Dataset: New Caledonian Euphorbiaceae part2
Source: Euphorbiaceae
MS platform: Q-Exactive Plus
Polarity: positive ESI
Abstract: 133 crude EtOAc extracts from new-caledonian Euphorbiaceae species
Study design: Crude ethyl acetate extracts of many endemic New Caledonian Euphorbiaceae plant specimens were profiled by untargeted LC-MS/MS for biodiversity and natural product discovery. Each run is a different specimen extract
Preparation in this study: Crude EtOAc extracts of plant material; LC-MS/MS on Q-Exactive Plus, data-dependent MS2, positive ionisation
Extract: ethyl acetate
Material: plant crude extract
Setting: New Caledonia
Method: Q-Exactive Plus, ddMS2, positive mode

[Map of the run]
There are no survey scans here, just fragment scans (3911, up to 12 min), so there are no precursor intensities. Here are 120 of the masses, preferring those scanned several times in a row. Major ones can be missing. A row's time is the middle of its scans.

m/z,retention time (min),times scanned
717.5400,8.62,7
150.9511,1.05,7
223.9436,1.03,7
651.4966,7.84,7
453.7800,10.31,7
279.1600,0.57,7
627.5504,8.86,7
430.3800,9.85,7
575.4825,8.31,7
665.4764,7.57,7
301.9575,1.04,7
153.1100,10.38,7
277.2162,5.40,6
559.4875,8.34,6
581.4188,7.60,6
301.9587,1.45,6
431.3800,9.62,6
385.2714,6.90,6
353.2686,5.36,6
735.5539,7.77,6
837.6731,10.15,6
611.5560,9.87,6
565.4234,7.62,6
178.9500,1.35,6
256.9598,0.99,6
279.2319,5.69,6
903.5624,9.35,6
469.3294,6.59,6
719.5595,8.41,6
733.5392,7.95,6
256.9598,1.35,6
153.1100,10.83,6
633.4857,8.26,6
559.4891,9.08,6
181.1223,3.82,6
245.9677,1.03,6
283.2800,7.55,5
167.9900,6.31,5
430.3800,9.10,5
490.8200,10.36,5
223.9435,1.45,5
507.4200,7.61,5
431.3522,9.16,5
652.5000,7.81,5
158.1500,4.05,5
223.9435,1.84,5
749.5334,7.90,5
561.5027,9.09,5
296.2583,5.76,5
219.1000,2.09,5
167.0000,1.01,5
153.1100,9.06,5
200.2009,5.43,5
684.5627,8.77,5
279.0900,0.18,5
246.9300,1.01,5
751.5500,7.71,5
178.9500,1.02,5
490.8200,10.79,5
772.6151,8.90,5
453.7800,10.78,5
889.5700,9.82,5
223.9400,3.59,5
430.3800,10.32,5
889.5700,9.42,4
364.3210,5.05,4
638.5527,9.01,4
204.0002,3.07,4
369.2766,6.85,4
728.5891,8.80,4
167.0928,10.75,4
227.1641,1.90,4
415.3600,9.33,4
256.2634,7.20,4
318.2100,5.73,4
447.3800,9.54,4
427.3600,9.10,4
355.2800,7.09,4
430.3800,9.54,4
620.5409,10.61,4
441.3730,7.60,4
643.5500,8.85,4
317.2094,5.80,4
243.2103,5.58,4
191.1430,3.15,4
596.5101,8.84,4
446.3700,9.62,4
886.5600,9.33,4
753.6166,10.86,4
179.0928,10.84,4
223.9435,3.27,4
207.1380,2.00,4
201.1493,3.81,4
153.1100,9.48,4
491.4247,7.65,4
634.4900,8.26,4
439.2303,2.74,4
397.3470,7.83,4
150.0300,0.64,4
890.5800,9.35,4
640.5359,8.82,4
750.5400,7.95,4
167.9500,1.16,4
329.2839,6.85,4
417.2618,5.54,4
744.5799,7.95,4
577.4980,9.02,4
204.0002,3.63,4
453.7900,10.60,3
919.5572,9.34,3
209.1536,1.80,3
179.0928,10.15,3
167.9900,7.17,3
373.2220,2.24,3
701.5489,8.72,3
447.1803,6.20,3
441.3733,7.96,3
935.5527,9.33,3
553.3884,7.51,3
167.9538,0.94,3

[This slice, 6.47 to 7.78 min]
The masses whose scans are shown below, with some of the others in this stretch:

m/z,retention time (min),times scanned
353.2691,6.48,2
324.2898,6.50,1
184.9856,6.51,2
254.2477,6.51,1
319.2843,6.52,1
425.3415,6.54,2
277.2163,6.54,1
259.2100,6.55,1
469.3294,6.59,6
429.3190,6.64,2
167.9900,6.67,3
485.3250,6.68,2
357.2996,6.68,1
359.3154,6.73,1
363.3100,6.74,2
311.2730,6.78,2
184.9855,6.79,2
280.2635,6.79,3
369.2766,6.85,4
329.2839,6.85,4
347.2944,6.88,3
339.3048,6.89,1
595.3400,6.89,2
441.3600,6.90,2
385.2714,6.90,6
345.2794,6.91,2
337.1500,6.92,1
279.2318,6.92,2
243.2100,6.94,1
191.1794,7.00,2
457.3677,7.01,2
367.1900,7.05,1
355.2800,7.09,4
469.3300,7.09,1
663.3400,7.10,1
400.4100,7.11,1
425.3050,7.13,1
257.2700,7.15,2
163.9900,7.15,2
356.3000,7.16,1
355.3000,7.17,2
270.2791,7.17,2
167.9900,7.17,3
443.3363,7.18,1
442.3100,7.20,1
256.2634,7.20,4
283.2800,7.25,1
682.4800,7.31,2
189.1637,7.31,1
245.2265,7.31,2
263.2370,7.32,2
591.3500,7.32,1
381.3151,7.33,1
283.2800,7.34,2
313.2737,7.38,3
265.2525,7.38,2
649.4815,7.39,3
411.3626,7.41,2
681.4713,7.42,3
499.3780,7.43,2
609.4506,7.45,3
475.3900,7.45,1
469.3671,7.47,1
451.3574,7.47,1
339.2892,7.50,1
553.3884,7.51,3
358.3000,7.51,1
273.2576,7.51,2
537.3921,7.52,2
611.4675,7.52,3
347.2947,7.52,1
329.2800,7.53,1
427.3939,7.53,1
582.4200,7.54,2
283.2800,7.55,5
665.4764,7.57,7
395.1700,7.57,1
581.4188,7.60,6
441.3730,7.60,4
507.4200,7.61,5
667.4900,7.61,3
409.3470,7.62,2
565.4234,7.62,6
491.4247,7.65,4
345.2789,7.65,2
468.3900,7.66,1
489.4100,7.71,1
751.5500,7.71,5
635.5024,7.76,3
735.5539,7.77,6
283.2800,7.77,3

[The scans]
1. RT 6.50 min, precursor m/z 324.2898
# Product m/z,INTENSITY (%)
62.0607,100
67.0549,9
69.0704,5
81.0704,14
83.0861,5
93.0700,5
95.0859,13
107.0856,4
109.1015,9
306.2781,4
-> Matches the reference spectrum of NAE 18:2: C20H37NO2, ion [M+H]+. (N-acylethanolamine).
Peak assignments:
- m/z 62.0607 C2H8NO+
- m/z 67.0549 C5H7+
- m/z 69.0704 C5H9+
- m/z 81.0704 C6H9+
- m/z 83.0861 C6H11+
- m/z 93.0700 C7H9+
- m/z 95.0859 C7H11+
- m/z 107.0856 C8H11+
- m/z 109.1015 C8H13+

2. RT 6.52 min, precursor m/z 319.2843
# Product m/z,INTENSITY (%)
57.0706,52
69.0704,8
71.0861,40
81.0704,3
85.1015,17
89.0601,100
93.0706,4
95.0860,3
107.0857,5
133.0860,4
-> Neutral formula C18H38O4 ([M+H]+); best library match Triethylene Glycol Monododecyl Ether, SMILES CCCCCCCCCCCCOCCOCCOCCO. Chain, branch and double-bond positions are not determined.
Peak assignments:
- m/z 57.0706 C4H9+
- m/z 69.0704 C5H9+
- m/z 71.0861 C5H11+
- m/z 85.1015 C6H13+

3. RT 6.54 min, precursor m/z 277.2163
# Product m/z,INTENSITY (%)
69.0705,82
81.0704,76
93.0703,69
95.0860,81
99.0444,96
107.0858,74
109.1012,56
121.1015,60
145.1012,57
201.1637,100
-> C18H30O3, [M+H-H2O]+: FA 18:3;O or an isomer (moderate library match). Class: fatty acid.
Peak assignments:
- m/z 69.0705 C5H9+
- m/z 81.0704 C6H9+
- m/z 93.0703 C7H9+
- m/z 95.0860 C7H11+
- m/z 107.0858 C8H11+
- m/z 109.1012 C8H13+
- m/z 145.1012 C11H13+
- m/z 201.1637 C15H21+ (C3H8O2 lost)

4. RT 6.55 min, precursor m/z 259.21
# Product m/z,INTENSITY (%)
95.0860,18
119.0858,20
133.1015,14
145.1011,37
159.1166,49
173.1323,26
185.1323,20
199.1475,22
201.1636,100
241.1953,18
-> Not annotated.

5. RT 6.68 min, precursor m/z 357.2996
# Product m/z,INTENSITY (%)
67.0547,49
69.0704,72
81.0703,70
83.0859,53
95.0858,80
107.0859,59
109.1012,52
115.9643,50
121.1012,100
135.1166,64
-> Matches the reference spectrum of MG 18:1: C21H40O4, ion [M+H]+. Double-bond position and branching are not determined. Class: monoacylglycerol.
Peak assignments:
- m/z 67.0547 C5H7+
- m/z 69.0704 C5H9+
- m/z 81.0703 C6H9+
- m/z 83.0859 C6H11+
- m/z 95.0858 C7H11+
- m/z 107.0859 C8H11+
- m/z 109.1012 C8H13+

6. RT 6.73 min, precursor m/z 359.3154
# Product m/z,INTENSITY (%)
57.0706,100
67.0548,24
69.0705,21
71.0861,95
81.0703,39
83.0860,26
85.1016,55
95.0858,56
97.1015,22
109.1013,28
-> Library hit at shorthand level: MG 18:0 | C21H42O4 | [M+H]+. Belongs to monoacylglycerol.
Peak assignments:
- m/z 57.0706 C4H9+
- m/z 67.0548 C5H7+
- m/z 69.0705 C5H9+
- m/z 71.0861 C5H11+
- m/z 81.0703 C6H9+
- m/z 83.0860 C6H11+
- m/z 85.1016 C6H13+
- m/z 95.0858 C7H11+
- m/z 97.1015 C7H13+
- m/z 109.1013 C8H13+

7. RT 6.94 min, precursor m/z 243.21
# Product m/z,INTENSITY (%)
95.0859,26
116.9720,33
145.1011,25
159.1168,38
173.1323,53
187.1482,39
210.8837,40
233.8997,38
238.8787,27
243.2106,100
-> By mass alone: 173.1323 C13H17+, 159.1168 C12H15+, 145.1011 C11H13+, 95.0859 C7H11+.

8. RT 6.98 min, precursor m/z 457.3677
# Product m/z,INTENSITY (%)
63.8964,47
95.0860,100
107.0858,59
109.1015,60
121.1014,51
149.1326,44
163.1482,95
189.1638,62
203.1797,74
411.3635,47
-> [M+H]+, C30H48O3, C12CCC3(C)C(CC=C4C5C(C)C(C)CCC5(C(=O)O)CCC43C)C1(C)CCC(O)C2(C)C, Ursolic acid [level 2] Could also be Oleanolic acid (CC1(C)CCC2(C(=O)O)CCC3(C)C(=CCC4C5(C)CCC(O)C(C)(C)C5CCC43C)C2C1). (Lipids and lipid-like molecules > Prenol lipids).
Peak assignments:
- m/z 95.0860 C7H11+
- m/z 107.0858 C8H11+
- m/z 109.1015 C8H13+
- m/z 149.1326 C11H17+
- m/z 163.1482 C12H19+
- m/z 189.1638 C14H21+
- m/z 203.1797 C15H23+
- m/z 411.3635 C29H47O+ (CH2O2 lost)

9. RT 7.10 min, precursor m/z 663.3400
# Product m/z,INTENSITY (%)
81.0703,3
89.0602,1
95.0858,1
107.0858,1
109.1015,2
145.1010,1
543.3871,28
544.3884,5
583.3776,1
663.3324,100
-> By mass alone: 109.1015 C8H13+, 81.0703 C6H9+.

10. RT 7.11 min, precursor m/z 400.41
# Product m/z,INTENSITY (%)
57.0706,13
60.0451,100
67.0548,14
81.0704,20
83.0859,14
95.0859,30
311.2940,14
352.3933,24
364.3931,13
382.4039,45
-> By mass alone: 95.0859 C7H11+, 83.0859 C6H11+, 81.0704 C6H9+, 67.0548 C5H7+.

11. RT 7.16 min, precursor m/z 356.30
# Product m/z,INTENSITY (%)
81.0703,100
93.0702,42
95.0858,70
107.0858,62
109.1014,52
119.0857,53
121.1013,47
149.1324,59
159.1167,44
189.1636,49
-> By mass alone: 149.1324 C11H17+, 119.0857 C9H11+, 109.1014 C8H13+, 107.0858 C8H11+, 95.0858 C7H11+, 93.0702 C7H9+, 81.0703 C6H9+.

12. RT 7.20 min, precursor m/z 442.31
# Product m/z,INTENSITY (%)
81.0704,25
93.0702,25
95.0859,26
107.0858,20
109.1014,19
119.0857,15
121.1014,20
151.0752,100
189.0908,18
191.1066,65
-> By mass alone: 119.0857 C9H11+, 109.1014 C8H13+, 107.0858 C8H11+, 95.0859 C7H11+, 93.0702 C7H9+, 81.0704 C6H9+.

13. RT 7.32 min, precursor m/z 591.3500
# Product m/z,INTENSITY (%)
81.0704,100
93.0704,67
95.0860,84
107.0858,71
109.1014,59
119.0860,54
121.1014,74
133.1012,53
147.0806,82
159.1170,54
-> By mass alone: 159.1170 C12H15+, 119.0860 C9H11+, 109.1014 C8H13+, 107.0858 C8H11+, 95.0860 C7H11+, 93.0704 C7H9+, 81.0704 C6H9+.

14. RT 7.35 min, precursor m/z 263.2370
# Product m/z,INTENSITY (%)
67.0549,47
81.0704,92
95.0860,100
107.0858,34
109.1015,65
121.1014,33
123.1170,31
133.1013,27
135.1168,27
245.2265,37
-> Lipid FA 18:2 (C18H32O2, [M+H-H2O]+), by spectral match. Double-bond position and branching are not determined. Class: fatty acid.
Peak assignments:
- m/z 81.0704 C6H9+
- m/z 95.0860 C7H11+
- m/z 107.0858 C8H11+
- m/z 109.1015 C8H13+
- m/z 123.1170 C9H15+
- m/z 245.2265 C18H29+ (H2O lost)

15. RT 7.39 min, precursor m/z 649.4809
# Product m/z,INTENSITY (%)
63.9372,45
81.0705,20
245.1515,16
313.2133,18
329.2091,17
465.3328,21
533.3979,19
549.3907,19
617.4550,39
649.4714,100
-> By mass alone: 81.0705 C6H9+.

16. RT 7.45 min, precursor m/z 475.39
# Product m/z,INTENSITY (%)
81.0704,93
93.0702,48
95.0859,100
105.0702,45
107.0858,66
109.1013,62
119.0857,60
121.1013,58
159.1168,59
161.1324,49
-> By mass alone: 161.1324 C12H17+, 159.1168 C12H15+, 119.0857 C9H11+, 109.1013 C8H13+, 107.0858 C8H11+, 105.0702 C8H9+, 95.0859 C7H11+, 93.0702 C7H9+, 81.0704 C6H9+.

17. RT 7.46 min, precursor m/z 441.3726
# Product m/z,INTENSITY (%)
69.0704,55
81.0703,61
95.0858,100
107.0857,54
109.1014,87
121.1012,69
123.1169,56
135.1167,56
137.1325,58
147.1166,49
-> C30H48O2, [M+H]+: 22-Hydoxy-2-hopen-1-one or an isomer (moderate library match). CC(C)(O)C1CCC2(C)C1CCC1(C)C2CCC2C3(C)C(=O)C=CC(C)(C)C3CCC21C.
Peak assignments:
- m/z 69.0704 C5H9+
- m/z 81.0703 C6H9+
- m/z 95.0858 C7H11+
- m/z 107.0857 C8H11+
- m/z 109.1014 C8H13+
- m/z 123.1169 C9H15+
- m/z 137.1325 C10H17+
- m/z 147.1166 C11H15+

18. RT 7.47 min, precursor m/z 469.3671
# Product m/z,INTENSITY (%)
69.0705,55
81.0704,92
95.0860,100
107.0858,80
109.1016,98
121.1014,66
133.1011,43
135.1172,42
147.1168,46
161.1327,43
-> [M+H]+, C31H48O3, C=C(C)C1CCC2(C(=O)OC)CCC3(C)C(CCC4C5(C)CCC(=O)C(C)(C)C5CCC43C)C12, methyl betulonate [level 2] Alternative with the same formula: Dehydroeburicoic acid (C=C(CCC(C(=O)O)C1CCC2(C)C3=CCC4C(C)(CCC(O)C4(C)C)C3=CCC12C)C(C)C). Belongs to Prenol lipids.
Peak assignments:
- m/z 69.0705 C5H9+
- m/z 81.0704 C6H9+
- m/z 95.0860 C7H11+
- m/z 107.0858 C8H11+
- m/z 109.1016 C8H13+
- m/z 147.1168 C11H15+
- m/z 161.1327 C12H17+

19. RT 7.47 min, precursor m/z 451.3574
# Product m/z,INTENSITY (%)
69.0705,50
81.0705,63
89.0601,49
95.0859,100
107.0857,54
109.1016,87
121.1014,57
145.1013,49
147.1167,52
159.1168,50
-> Appears at about the same time as scan 18, and the two masses fit one molecule, C31H48O3, as [M+H]+ there and [M+H-H2O]+ here. methyl betulonate, C31H48O3, [M+H-H2O]+, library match (level 2). SMILES C=C(C)C1CCC2(C(=O)OC)CCC3(C)C(CCC4C5(C)CCC(=O)C(C)(C)C5CCC43C)C12. Compound class: Lipids and lipid-like molecules / Prenol lipids.
Peak assignments:
- m/z 69.0705 C5H9+
- m/z 81.0705 C6H9+
- m/z 95.0859 C7H11+
- m/z 107.0857 C8H11+
- m/z 109.1016 C8H13+
- m/z 145.1013 C11H13+
- m/z 147.1167 C11H15+
- m/z 159.1168 C12H15+

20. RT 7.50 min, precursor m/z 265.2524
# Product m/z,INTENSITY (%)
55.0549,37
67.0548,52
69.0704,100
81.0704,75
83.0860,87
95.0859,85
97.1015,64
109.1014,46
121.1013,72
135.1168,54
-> FA 18:1, C18H34O2, [M+H-H2O]+ (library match). The chain is known only by its carbons and double bonds. Compound class: fatty acid.
Peak assignments:
- m/z 55.0549 C4H7+
- m/z 67.0548 C5H7+
- m/z 69.0704 C5H9+
- m/z 81.0704 C6H9+
- m/z 83.0860 C6H11+
- m/z 95.0859 C7H11+
- m/z 97.1015 C7H13+
- m/z 109.1014 C8H13+

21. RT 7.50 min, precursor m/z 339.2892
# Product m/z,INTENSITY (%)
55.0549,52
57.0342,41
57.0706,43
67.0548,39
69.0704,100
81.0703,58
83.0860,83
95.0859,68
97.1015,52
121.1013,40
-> [M+H-H2O]+ of MG 18:1, C21H40O4; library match, given at the level the spectrum supports. (monoacylglycerol).
Peak assignments:
- m/z 55.0549 C4H7+
- m/z 57.0342 C3H5O+
- m/z 57.0706 C4H9+
- m/z 67.0548 C5H7+
- m/z 69.0704 C5H9+
- m/z 81.0703 C6H9+
- m/z 83.0860 C6H11+
- m/z 95.0859 C7H11+
- m/z 97.1015 C7H13+

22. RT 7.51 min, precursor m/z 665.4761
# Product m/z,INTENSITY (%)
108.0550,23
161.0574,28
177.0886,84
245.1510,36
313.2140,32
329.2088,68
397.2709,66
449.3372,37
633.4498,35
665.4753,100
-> Unassigned.

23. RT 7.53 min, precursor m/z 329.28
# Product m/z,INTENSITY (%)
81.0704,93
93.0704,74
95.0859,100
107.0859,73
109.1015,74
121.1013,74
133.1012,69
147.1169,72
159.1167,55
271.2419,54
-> By mass alone: 109.1015 C8H13+, 107.0859 C8H11+, 95.0859 C7H11+, 93.0704 C7H9+, 81.0704 C6H9+.

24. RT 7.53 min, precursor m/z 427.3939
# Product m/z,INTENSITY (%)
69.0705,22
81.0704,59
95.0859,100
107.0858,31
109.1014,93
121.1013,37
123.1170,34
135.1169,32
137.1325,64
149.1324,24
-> [M+H]+ of C30H50O. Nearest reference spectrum lanosterol, CC(C)=CCCC(C)C1CCC2(C)C3=C(CCC12C)C1(C)CCC(O)C(C)(C)C1CC3; the fit is partial, so an isomer is as likely. Compound class: Lipids and lipid-like molecules / Prenol lipids.
Peak assignments:
- m/z 69.0705 C5H9+
- m/z 81.0704 C6H9+
- m/z 95.0859 C7H11+
- m/z 107.0858 C8H11+
- m/z 109.1014 C8H13+
- m/z 123.1170 C9H15+
- m/z 137.1325 C10H17+
- m/z 149.1324 C11H17+

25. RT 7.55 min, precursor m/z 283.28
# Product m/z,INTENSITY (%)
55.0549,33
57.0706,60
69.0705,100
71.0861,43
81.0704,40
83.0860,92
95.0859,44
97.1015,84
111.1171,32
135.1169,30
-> By mass alone: 83.0860 C6H11+, 81.0704 C6H9+, 71.0861 C5H11+, 69.0705 C5H9+.

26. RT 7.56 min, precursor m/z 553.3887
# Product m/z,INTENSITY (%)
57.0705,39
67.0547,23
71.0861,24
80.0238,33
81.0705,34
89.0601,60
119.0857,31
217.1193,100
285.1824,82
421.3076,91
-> By mass alone: 119.0857 C9H11+, 89.0601 C4H9O2+, 81.0705 C6H9+, 71.0861 C5H11+, 67.0547 C5H7+. Often a marker: 89.0601 (polyethylene glycol unit); isomers are possible.

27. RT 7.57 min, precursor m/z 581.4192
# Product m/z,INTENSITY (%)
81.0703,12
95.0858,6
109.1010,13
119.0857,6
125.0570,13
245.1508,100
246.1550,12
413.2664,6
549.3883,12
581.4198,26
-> By mass alone: 119.0857 C9H11+, 109.1010 C8H13+, 95.0858 C7H11+, 81.0703 C6H9+.

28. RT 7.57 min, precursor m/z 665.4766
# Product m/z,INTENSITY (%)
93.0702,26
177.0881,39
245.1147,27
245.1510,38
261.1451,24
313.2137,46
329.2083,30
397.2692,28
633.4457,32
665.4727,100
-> By mass alone: 93.0702 C7H9+.

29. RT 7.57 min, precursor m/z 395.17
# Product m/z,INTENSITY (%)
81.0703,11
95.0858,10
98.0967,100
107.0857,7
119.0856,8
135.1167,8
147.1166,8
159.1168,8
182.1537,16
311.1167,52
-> By mass alone: 159.1168 C12H15+, 147.1166 C11H15+, 119.0856 C9H11+, 107.0857 C8H11+, 98.0967 C6H12N+, 95.0858 C7H11+, 81.0703 C6H9+.

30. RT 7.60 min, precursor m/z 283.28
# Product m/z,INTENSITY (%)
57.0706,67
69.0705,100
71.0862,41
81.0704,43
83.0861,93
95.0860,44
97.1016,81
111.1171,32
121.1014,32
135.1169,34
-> By mass alone: 83.0861 C6H11+, 81.0704 C6H9+, 71.0862 C5H11+.

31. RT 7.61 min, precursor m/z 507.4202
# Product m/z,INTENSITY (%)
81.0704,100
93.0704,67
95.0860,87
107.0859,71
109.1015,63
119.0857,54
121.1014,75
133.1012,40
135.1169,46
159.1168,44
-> By mass alone: 159.1168 C12H15+, 119.0857 C9H11+, 109.1015 C8H13+, 107.0859 C8H11+, 95.0860 C7H11+, 93.0704 C7H9+, 81.0704 C6H9+.

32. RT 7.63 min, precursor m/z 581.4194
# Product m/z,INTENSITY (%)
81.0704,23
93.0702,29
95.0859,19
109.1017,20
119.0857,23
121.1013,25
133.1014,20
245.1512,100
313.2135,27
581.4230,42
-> By mass alone: 119.0857 C9H11+, 109.1017 C8H13+, 95.0859 C7H11+, 93.0702 C7H9+, 81.0704 C6H9+.

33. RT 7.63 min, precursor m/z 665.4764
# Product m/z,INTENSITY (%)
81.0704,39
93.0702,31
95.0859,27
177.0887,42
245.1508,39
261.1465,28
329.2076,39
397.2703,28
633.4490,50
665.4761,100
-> By mass alone: 95.0859 C7H11+, 93.0702 C7H9+, 81.0704 C6H9+.

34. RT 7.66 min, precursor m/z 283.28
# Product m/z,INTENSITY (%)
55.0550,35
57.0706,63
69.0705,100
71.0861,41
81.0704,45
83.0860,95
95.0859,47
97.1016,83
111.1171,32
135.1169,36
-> By mass alone: 83.0860 C6H11+, 81.0704 C6H9+, 71.0861 C5H11+, 69.0705 C5H9+.

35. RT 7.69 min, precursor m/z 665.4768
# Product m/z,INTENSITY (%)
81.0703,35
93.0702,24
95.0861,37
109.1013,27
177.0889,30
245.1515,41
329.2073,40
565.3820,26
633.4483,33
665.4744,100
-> By mass alone: 109.1013 C8H13+, 95.0861 C7H11+, 93.0702 C7H9+, 81.0703 C6H9+.

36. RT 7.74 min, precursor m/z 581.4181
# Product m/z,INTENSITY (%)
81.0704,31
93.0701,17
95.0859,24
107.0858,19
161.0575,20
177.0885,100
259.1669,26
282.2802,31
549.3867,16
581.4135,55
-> By mass alone: 107.0858 C8H11+, 95.0859 C7H11+, 93.0701 C7H9+, 81.0704 C6H9+.

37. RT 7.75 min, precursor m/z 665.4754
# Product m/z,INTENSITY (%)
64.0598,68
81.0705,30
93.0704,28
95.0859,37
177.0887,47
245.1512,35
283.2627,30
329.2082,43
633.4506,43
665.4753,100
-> By mass alone: 95.0859 C7H11+, 93.0704 C7H9+.

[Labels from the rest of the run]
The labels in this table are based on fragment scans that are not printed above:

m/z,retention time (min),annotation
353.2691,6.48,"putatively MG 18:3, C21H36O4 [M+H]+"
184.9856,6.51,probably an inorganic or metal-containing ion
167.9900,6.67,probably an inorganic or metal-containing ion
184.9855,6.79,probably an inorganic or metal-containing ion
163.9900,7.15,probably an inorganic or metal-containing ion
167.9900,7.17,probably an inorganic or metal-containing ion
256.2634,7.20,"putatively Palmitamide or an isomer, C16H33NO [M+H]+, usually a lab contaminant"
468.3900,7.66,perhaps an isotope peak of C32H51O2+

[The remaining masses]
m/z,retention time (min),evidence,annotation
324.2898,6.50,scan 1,"putatively NAE 18:2, C20H37NO2 [M+H]+"
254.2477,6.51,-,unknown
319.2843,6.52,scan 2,"putatively Triethylene Glycol Monododecyl Ether or an isomer, C18H38O4 [M+H]+, usually a lab contaminant"
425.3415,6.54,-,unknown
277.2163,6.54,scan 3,"tentatively FA 18:3;O or an isomer, C18H30O3 [M+H-H2O]+"
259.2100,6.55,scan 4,unknown
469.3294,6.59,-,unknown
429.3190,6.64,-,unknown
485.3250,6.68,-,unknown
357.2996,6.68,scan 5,"putatively MG 18:1, C21H40O4 [M+H]+"
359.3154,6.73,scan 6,"putatively MG 18:0, C21H42O4 [M+H]+"
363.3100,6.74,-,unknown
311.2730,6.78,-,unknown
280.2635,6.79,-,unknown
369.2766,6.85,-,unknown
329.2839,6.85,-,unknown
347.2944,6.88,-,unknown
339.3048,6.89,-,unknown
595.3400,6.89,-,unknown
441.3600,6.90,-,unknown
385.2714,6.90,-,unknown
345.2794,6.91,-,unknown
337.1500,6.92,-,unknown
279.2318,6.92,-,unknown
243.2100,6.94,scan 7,unknown
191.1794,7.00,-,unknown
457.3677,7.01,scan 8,"putatively Ursolic acid or an isomer, C30H48O3 [M+H]+"
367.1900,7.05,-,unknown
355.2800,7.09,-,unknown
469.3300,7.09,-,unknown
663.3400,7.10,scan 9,unknown
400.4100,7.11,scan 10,unknown
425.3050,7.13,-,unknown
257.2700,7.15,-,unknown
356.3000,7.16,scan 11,unknown
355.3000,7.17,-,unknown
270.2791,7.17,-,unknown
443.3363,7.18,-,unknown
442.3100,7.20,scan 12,unknown
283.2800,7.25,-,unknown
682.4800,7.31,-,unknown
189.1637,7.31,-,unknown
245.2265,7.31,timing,probably [M+H-2H2O]+ of the molecule that gives 263.2370 (putatively FA 18:2)
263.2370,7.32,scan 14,"putatively FA 18:2, C18H32O2 [M+H-H2O]+"
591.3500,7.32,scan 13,unknown
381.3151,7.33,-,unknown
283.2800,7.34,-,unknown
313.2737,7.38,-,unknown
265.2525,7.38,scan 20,"putatively FA 18:1, C18H34O2 [M+H-H2O]+"
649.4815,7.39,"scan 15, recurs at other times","unknown (perhaps background, or a peak's tail)"
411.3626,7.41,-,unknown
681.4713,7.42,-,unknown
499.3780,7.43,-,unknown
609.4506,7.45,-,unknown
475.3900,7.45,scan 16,unknown
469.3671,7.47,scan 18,"putatively methyl betulonate or an isomer, C31H48O3 [M+H]+"
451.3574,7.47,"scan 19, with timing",probably [M+H-H2O]+ of the molecule that gives 469.3671 (putatively methyl betulonate or an isomer)
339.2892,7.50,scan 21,"putatively MG 18:1, C21H40O4 [M+H-H2O]+"
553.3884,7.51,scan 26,unknown
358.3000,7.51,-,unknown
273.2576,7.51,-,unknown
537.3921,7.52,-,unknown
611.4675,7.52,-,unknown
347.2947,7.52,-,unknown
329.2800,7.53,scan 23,unknown
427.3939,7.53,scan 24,"tentatively lanosterol or an isomer, C30H50O [M+H]+"
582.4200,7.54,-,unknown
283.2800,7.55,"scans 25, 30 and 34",unknown
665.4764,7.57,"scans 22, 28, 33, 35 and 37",unknown
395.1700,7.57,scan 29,unknown
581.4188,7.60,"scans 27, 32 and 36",unknown
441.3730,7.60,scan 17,"tentatively 22-Hydoxy-2-hopen-1-one or an isomer, C30H48O2 [M+H]+"
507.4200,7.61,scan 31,unknown
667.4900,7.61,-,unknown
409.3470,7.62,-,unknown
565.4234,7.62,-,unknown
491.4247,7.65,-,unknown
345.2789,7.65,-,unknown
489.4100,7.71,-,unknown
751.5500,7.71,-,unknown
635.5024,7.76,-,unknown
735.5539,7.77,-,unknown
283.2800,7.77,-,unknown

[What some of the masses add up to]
- At 7.32 min, 2 masses probably come from one molecule, putatively FA 18:2 (C18H32O2): 263.2370 [M+H-H2O]+ and 245.2265 [M+H-2H2O]+.
- At 7.47 min, 2 masses probably come from one molecule, putatively methyl betulonate or an isomer (C31H48O3): 469.3671 [M+H]+ and 451.3574 [M+H-H2O]+.